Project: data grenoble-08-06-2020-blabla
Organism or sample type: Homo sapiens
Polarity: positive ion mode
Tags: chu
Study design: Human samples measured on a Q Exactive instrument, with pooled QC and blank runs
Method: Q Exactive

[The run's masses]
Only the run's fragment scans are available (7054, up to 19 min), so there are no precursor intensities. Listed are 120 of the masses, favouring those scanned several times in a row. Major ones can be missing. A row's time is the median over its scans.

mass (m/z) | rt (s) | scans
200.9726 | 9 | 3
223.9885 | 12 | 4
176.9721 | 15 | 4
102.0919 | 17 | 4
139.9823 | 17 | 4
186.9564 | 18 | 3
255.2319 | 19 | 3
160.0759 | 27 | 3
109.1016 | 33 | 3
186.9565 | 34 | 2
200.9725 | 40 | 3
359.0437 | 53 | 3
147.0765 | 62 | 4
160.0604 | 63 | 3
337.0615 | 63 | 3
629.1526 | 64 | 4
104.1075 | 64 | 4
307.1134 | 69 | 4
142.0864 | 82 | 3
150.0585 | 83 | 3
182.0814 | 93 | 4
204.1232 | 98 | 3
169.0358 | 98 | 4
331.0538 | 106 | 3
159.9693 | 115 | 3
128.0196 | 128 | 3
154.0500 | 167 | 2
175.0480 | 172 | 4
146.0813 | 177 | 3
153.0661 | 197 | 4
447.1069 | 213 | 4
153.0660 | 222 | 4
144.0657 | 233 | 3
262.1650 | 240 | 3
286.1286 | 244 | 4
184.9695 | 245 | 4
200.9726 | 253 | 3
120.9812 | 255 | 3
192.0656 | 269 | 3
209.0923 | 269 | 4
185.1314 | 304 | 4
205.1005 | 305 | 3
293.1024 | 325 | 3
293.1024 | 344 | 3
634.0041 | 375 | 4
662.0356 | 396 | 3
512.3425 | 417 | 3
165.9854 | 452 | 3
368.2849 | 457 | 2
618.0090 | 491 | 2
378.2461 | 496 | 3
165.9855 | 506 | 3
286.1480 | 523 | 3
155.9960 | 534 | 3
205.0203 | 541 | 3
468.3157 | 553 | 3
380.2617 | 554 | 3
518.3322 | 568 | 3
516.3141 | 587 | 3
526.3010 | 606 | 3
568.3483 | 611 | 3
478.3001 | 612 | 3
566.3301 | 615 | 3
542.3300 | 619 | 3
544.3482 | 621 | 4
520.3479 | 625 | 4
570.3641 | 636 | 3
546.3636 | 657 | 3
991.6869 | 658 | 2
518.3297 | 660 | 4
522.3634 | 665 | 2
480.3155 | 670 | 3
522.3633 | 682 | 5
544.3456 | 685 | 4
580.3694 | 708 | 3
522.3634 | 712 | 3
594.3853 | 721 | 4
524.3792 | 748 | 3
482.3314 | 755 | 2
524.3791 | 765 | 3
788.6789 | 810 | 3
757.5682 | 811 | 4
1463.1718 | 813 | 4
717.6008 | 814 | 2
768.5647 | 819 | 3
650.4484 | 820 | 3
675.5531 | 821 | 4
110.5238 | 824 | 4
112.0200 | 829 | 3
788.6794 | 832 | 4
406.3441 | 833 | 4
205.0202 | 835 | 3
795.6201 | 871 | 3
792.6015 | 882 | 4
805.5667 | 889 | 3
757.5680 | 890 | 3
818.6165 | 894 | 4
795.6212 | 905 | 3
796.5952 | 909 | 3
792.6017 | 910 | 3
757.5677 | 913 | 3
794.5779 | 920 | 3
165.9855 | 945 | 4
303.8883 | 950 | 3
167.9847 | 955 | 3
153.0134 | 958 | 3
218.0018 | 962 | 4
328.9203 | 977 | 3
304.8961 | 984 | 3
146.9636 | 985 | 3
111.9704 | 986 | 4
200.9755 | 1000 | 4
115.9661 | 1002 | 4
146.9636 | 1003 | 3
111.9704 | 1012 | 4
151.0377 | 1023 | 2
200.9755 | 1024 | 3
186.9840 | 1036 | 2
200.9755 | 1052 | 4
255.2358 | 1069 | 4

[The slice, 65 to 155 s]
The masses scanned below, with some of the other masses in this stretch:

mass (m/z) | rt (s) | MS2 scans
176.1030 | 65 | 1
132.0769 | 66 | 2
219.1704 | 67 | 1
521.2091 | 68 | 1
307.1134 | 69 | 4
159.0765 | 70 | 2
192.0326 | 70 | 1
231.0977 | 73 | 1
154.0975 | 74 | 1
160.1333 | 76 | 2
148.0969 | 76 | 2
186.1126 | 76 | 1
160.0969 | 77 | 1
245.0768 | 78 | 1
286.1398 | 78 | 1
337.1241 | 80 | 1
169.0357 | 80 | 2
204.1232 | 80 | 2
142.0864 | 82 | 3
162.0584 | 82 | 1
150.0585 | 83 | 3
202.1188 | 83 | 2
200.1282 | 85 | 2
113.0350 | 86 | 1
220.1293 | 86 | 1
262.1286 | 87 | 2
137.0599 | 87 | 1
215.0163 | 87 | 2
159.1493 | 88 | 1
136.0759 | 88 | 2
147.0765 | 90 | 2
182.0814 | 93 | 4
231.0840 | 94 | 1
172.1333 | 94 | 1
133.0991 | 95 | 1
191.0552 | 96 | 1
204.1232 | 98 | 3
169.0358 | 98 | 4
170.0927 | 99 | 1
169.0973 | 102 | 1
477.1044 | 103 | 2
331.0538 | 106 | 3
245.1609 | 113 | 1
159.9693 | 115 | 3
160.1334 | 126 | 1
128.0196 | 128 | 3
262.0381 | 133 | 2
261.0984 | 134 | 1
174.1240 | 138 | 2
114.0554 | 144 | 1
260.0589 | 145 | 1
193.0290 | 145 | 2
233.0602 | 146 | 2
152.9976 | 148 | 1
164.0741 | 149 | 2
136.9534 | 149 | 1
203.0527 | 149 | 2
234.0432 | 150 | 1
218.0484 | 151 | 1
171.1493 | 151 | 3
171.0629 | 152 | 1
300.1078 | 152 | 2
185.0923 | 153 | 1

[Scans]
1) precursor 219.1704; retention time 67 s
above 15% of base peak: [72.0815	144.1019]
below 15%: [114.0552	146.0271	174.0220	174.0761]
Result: Ion formula C10H23N2O3+; adduct and structure open. Confidence 1.00.
Fragment ions: 144.1019 C7H14NO2+ (C3H9NO lost); 114.0552 C5H8NO2+; 72.0815 C4H10N+

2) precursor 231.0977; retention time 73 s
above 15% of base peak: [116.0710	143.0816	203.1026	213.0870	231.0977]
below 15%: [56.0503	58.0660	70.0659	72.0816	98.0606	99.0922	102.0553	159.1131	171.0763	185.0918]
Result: C9H15N2O5+; most likely C9H14N2O5 as [M+H]+. No structure assigned. Confidence 0.96. Class: Carboxylic acids and derivatives.
Fragment ions: 231.0977 precursor; 213.0870 C9H13N2O4+ (H2O lost); 203.1026 C8H15N2O4+ (CO lost); 185.0918 C8H13N2O3+ (CH2O2 lost); 171.0763 C7H11N2O3+ (C2H4O2 lost); 159.1131 C7H15N2O2+ (C2O3 lost); 143.0816 C6H11N2O2+ (C3H4O3 lost); 116.0710 C5H10NO2+; 102.0553 C4H8NO2+; 99.0922 C5H11N2+; 98.0606 C5H8NO+; 72.0816 C4H10N+; 70.0659 C4H8N+; 56.0503 C3H6N+

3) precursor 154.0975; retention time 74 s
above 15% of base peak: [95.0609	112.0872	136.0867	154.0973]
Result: [M+H]+ of N-Acetylhistamine (C7H11N3O); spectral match. CC(O)=NCCc1cnc[nH]1.
Fragment ions: 154.0973 precursor; 136.0867 C7H10N3+ (H2O lost); 112.0872 C5H10N3+ (C2H2O lost); 95.0609 C5H7N2+ (piece *CCc1cnc[nH]1)

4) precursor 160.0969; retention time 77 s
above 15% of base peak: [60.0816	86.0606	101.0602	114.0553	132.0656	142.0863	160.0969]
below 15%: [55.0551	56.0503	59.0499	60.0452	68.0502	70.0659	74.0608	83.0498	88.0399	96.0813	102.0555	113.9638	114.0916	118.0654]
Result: C7H14NO3+; most likely C7H13NO3 as [M+H]+. No structure assigned. Confidence 0.86.
Possible structures for C7H13NO3 [M+H]+ (probability): C2:0 N-Acyl 5-aminovaleric acid, CC(=O)NCCCCC(=O)O (0.13); not listed (0.87)
Fragment ions: 160.0969 precursor; 142.0863 C7H12NO2+ (H2O lost); 132.0656 C5H10NO3+ (C2H4 lost); 114.0916 C6H12NO+ (CH2O2 lost); 114.0553 C5H8NO2+ (C2H6O lost); 102.0555 C4H8NO2+ (C3H6O lost); 101.0602 C5H9O2+ (C2H5NO lost); 96.0813 C6H10N+ (CH2O2 + H2O lost); 88.0399 C3H6NO2+ (C4H8O lost); 86.0606 C4H8NO+ (C3H6O2 lost); 83.0498 C5H7O+ (C2H7NO2 lost); 74.0608 C3H8NO+ (C4H6O2 lost); 70.0659 C4H8N+ (C3H6O3 lost); 68.0502 C4H6N+ (C3H8O3 lost); 60.0816 C3H10N+; 60.0452 C2H6NO+; 56.0503 C3H6N+; 55.0551 C4H7+

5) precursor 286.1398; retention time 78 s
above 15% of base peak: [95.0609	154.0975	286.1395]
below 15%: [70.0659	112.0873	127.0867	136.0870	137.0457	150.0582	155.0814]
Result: C12H20N3O5+; most likely C12H19N3O5 as [M+H]+. No structure assigned. Confidence 0.96. Class: Organooxygen compounds.
Possible structures for C12H19N3O5 [M+H]+ (probability): CC(=O)NCCc1cn(C2OC(CO)C(O)C2O)cn1 (in silico) (0.20); not listed (0.80)
Fragment ions: 286.1395 precursor; 155.0814 C7H11N2O2+; 154.0975 C7H12N3O+; 137.0457 C4H9O5+; 136.0870 C7H10N3+; 127.0867 C6H11N2O+; 112.0873 C5H10N3+; 95.0609 C5H7N2+; 70.0659 C4H8N+

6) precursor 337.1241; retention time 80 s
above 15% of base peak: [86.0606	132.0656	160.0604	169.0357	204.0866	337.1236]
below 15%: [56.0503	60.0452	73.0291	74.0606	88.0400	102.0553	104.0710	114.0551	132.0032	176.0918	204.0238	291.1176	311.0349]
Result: C12H21N2O9+; most likely C12H20N2O9 as [M+H]+. No structure assigned. Confidence 0.99. Class: Carboxylic acids and derivatives.
Fragment ions: 337.1236 precursor; 204.0866 C8H14NO5+; 176.0918 C7H14NO4+; 169.0357 C4H9O7+; 160.0604 C6H10NO4+; 132.0656 C5H10NO3+; 114.0551 C5H8NO2+; 102.0553 C4H8NO2+; 88.0400 C3H6NO2+; 86.0606 C4H8NO+; 74.0606 C3H8NO+; 73.0291 C3H5O2+; 60.0452 C2H6NO+; 56.0503 C3H6N+

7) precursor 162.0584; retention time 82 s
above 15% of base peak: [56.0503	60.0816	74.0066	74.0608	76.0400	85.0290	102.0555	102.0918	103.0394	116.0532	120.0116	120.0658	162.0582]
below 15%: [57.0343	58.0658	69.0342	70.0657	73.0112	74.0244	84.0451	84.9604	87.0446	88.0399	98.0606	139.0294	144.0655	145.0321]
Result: C6H12NO2S+; most likely C6H11NO2S as [M+H]+. No structure assigned. Confidence 0.85. Class: Carboxylic acids and derivatives.
Possible structures for C6H11NO2S [M+H]+ (probability): S-allyl-L-cysteine, C=CCSCC(N)C(=O)O (0.30); allyl cysteine, C=CCNC(CS)C(=O)O (0.04); not listed (0.66)
Fragment ions: 162.0582 precursor; 145.0321 C6H9O2S+ (NH3 lost); 120.0116 C3H6NO2S+ (C3H6 lost); 116.0532 C5H10NS+ (CH2O2 lost); 102.0918 C5H12NO+ (COS lost); 102.0555 C4H8NO2+ (C2H4S lost); 98.0606 C5H8NO+ (CH4OS lost); 88.0399 C3H6NO2+ (C3H6S lost); 87.0446 C4H7O2+ (C2H5NS lost); 85.0290 C4H5O2+ (C2H7NS lost); 76.0400 C2H6NO2+ (C4H6S lost); 74.0608 C3H8NO+ (C3H4OS lost); 74.0066 C2H4NS+ (C4H8O2 lost); 73.0112 C3H5S+ (C3H7NO2 lost); 70.0657 C4H8N+ (C2H4O2S lost); 69.0342 C4H5O+ (C2H7NOS lost); 60.0816 C3H10N+; 58.0658 C3H8N+; 57.0343 C3H5O+; 56.0503 C3H6N+

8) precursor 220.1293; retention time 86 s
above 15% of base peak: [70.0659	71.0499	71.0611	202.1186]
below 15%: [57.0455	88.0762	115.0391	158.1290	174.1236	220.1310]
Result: C8H18N3O4+; most likely C8H17N3O4 as [M+H]+. No structure assigned. Confidence 0.91. Class: Carboxylic acids and derivatives.
Fragment ions: 220.1310 precursor; 202.1186 C8H16N3O3+ (H2O lost); 174.1236 C7H16N3O2+ (CH2O2 lost); 158.1290 C7H16N3O+ (CH2O3 lost); 115.0391 C5H7O3+; 88.0762 C4H10NO+; 71.0611 C3H7N2+; 71.0499 C4H7O+; 70.0659 C4H8N+

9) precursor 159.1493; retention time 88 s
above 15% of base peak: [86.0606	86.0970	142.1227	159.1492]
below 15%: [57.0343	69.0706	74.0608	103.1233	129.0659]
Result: [M+H]+, C8H18N2O, CCC(=O)NCCCCCN, C3:0 Cadaverine [level 2].
Fragment ions: 159.1492 precursor; 142.1227 C8H16NO+ (NH3 lost); 103.1233 C5H15N2+ (piece *NCCCCCN); 86.0970 C5H12N+ (piece *CCCCCN); 86.0606 C4H8NO+ (piece *CNC(=O)CC); 74.0608 C3H8NO+ (C5H11N lost); 69.0706 C5H9+ (C3H10N2O lost); 57.0343 C3H5O+

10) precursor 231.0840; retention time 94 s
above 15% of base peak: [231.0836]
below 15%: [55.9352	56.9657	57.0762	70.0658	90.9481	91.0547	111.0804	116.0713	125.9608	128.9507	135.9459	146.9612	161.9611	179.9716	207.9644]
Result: Low-mass fragments fit 91.0547 C7H7+, 70.0658 C4H8N+. No confident formula. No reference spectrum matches.

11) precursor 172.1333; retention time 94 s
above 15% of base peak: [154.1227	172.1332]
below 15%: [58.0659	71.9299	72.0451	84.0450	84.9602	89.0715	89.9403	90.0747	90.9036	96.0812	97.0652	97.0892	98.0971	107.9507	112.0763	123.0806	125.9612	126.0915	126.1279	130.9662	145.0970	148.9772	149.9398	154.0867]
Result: Ion formula C9H18NO2+; adduct and structure open. Confidence 0.98.
Fragment ions: 172.1332 precursor; 154.1227 C9H16NO+ (H2O lost); 126.1279 C8H16N+ (CH2O2 lost); 126.0915 C7H12NO+ (C2H6O lost); 97.0652 C6H9O+ (C3H9NO lost); 84.0450 C4H6NO+ (C5H12O lost); 72.0451 C3H6NO+; 58.0659 C3H8N+

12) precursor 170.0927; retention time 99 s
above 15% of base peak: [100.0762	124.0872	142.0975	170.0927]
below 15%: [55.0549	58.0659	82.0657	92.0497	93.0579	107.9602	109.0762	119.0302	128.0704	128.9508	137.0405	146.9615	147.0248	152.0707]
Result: Ion formula C7H12N3O2+; adduct and structure open. Confidence 0.99.
Fragment ions: 170.0927 precursor; 142.0975 C6H12N3O+ (CO lost); 128.0704 C6H10NO2+ (CH2N2 lost); 124.0872 C6H10N3+ (CH2O2 lost); 109.0762 C6H9N2+ (CH3NO2 lost); 100.0762 C5H10NO+ (C2H2N2O lost); 92.0497 C6H6N+ (CH6N2O2 lost); 82.0657 C5H8N+ (C2H4N2O2 lost)

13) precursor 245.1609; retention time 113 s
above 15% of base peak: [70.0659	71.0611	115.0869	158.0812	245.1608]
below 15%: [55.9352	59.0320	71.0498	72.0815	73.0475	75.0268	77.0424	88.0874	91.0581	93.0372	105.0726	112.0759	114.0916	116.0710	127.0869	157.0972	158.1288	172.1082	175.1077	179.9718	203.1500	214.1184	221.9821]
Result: C10H21N4O3+; most likely C10H20N4O3 as [M+H]+. No structure assigned. Confidence 0.95. Class: Carboxylic acids and derivatives.
Possible structures for C10H20N4O3 [M+H]+ (probability): CN=C(NC)NCCCC(NC(C)=O)C(=O)O (in silico) (0.22); not listed (0.78)
Fragment ions: 245.1608 precursor; 214.1184 C9H16N3O3+ (CH5N lost); 203.1500 C8H19N4O2+ (C2H2O lost); 175.1077 C7H15N2O3+ (C3H6N2 lost); 172.1082 C7H14N3O2+ (C3H7NO lost); 158.1288 C7H16N3O+ (C3H5NO2 lost); 158.0812 C7H12NO3+ (C3H9N3 lost); 157.0972 C7H13N2O2+ (C3H8N2O lost); 127.0869 C6H11N2O+; 116.0710 C5H10NO2+; 115.0869 C5H11N2O+; 114.0916 C6H12NO+; 112.0759 C6H10NO+; 88.0874 C3H10N3+; 72.0815 C4H10N+; 71.0611 C3H7N2+; 71.0498 C4H7O+; 70.0659 C4H8N+

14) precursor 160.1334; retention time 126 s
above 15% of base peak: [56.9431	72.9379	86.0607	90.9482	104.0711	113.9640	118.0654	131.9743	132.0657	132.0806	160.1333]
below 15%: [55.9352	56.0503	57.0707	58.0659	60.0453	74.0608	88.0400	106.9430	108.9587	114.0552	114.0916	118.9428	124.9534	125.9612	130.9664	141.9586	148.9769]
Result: Best ion formula, uncertain: C8H18NO2+. The call may need more than this one scan. Some main peaks are unassigned, so the spectrum may be mixed.

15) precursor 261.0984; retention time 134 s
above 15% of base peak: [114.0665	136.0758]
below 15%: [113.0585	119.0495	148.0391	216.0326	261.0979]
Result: C12H13N4O3+; most likely C12H12N4O3 as [M+H]+. No structure assigned. Confidence 0.78.
Possible structures for C12H12N4O3 [M+H]+ (probability): CN1C(N)=NC(=O)C1C1(O)C(=O)Nc2ccccc21 (0.36); not listed (0.64)
Fragment ions: 261.0979 precursor; 136.0758 C8H10NO+; 119.0495 C8H7O+; 114.0665 C4H8N3O+

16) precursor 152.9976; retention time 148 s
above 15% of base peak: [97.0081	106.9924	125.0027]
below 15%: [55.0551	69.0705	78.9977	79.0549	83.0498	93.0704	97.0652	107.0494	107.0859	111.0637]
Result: Reads as metal adduct ion. Confidence 0.77.

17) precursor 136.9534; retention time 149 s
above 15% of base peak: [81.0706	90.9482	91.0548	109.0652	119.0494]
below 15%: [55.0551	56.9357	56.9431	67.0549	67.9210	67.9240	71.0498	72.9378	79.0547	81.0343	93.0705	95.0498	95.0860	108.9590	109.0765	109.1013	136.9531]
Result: Reads as iron adduct ion (FeCH5O4+). A better scan would help confirm this. Confidence 0.95.

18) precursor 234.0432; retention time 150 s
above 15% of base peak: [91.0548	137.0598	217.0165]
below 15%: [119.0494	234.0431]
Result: Ion formula C8H12NO5S+; adduct and structure open. Confidence 1.00.
Fragment ions: 234.0431 precursor; 217.0165 C8H9O5S+ (NH3 lost); 137.0598 C8H9O2+ (H3NO3S lost); 119.0494 C8H7O+; 91.0548 C7H7+

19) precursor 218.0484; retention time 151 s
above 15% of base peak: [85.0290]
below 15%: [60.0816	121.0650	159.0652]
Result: Best ion formula, uncertain: C8H12NO4S+. This ion alone may not settle the call. Confidence 0.70.
Fragment ions: 159.0652 C7H11O4+ (CHNS lost); 121.0650 C8H9O+ (H3NO3S lost); 85.0290 C4H5O2+

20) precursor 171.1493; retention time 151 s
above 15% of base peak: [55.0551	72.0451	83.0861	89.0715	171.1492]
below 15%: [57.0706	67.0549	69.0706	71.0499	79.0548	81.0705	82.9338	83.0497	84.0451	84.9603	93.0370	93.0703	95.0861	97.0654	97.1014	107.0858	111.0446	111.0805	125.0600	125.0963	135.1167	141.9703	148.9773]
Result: C9H19N2O+; most likely C9H18N2O as [M+H]+. No structure assigned. Confidence 0.87.
Possible structures for C9H18N2O [M+H]+ (probability): 3-Cyclohexyl-1,1-dimethylurea, CN(C)C(=O)NC1CCCCC1 (0.47); not listed (0.53)
Fragment ions: 171.1492 precursor; 125.0963 C8H13O+ (CH6N2 lost); 111.0805 C7H11O+ (C2H8N2 lost); 107.0858 C8H11+; 97.1014 C7H13+ (C2H6N2O lost); 97.0654 C6H9O+ (C3H10N2 lost); 95.0861 C7H11+ (C2H8N2O lost); 93.0703 C7H9+; 89.0715 C3H9N2O+ (C6H10 lost); 84.0451 C4H6NO+ (C5H13N lost); 83.0861 C6H11+ (C3H8N2O lost); 83.0497 C5H7O+ (C4H12N2 lost); 81.0705 C6H9+ (C3H10N2O lost); 79.0548 C6H7+; 72.0451 C3H6NO+ (C6H13N lost); 71.0499 C4H7O+; 69.0706 C5H9+; 67.0549 C5H7+; 57.0706 C4H9+; 55.0551 C4H7+

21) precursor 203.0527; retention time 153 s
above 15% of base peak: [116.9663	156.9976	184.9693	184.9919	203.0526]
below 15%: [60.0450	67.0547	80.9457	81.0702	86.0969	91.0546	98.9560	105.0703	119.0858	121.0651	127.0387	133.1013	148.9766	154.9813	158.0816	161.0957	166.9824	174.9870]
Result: Low-mass fragments fit 91.0546 C7H7+. No confident formula. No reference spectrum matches.

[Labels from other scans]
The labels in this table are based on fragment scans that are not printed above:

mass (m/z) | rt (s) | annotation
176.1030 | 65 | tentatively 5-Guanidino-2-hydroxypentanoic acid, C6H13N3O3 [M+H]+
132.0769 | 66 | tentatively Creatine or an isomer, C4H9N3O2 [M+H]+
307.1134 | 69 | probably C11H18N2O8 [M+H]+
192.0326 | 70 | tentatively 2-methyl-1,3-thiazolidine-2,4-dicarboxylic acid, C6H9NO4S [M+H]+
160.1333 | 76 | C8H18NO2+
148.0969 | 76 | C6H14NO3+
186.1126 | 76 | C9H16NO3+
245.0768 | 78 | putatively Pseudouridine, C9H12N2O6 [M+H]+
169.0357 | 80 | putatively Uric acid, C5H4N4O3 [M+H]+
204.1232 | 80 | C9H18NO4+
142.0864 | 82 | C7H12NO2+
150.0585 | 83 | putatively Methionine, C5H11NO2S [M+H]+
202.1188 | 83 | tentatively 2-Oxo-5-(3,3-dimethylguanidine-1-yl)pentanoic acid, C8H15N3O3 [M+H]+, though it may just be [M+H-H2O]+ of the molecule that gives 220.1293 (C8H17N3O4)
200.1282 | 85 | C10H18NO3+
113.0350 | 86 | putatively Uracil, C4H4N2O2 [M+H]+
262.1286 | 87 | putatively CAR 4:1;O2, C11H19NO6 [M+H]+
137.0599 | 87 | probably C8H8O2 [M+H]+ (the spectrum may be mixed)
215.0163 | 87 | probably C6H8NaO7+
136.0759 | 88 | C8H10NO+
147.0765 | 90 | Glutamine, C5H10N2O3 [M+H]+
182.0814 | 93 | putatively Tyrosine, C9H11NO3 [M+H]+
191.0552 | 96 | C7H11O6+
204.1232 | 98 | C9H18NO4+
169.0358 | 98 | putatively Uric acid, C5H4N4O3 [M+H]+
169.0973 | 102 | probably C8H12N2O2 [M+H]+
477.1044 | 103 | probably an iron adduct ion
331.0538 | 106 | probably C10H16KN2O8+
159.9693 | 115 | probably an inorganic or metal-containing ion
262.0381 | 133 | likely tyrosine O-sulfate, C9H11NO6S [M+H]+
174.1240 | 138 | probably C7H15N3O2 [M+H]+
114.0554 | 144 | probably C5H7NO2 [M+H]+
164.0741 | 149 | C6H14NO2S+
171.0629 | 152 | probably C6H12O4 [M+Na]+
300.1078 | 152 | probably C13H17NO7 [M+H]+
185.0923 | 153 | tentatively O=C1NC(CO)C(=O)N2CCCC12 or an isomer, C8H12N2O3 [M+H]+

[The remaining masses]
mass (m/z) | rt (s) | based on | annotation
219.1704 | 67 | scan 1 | C10H23N2O3+
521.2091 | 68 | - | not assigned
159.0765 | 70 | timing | probably [M+H-NH3]+ of the molecule that gives 176.1030 (tentatively 5-Guanidino-2-hydroxypentanoic acid)
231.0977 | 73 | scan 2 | probably C9H14N2O5 [M+H]+
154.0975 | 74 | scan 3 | putatively N-Acetylhistamine, C7H11N3O [M+H]+
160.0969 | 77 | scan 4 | probably C7H13NO3 [M+H]+
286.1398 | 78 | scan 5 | probably C12H19N3O5 [M+H]+
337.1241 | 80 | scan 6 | probably C12H20N2O9 [M+H]+
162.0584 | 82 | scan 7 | probably C6H11NO2S [M+H]+
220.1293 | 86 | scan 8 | probably C8H17N3O4 [M+H]+
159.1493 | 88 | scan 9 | putatively C3:0 Cadaverine, C8H18N2O [M+H]+
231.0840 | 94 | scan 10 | not assigned
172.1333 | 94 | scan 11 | C9H18NO2+
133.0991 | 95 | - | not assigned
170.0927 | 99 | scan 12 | C7H12N3O2+
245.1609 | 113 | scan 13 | probably C10H20N4O3 [M+H]+
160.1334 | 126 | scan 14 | tentatively C8H18NO2+ (the spectrum may be mixed)
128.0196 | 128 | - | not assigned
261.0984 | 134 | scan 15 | probably C12H12N4O3 [M+H]+
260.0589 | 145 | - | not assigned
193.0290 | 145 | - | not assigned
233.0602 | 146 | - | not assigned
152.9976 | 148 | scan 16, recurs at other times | probably a metal adduct ion (perhaps background, or a peak's tail)
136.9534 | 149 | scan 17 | probably an iron adduct ion
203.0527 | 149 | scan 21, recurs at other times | not assigned (perhaps background, or a peak's tail)
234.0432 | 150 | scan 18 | C8H12NO5S+
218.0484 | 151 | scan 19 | tentatively C8H12NO4S+
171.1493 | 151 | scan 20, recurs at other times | probably C9H18N2O [M+H]+ (perhaps background, or a peak's tail)

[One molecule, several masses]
- At 65 s, 2 masses probably come from one molecule, tentatively 5-Guanidino-2-hydroxypentanoic acid (C6H13N3O3): 176.1030 [M+H]+ and 159.0765 [M+H-NH3]+.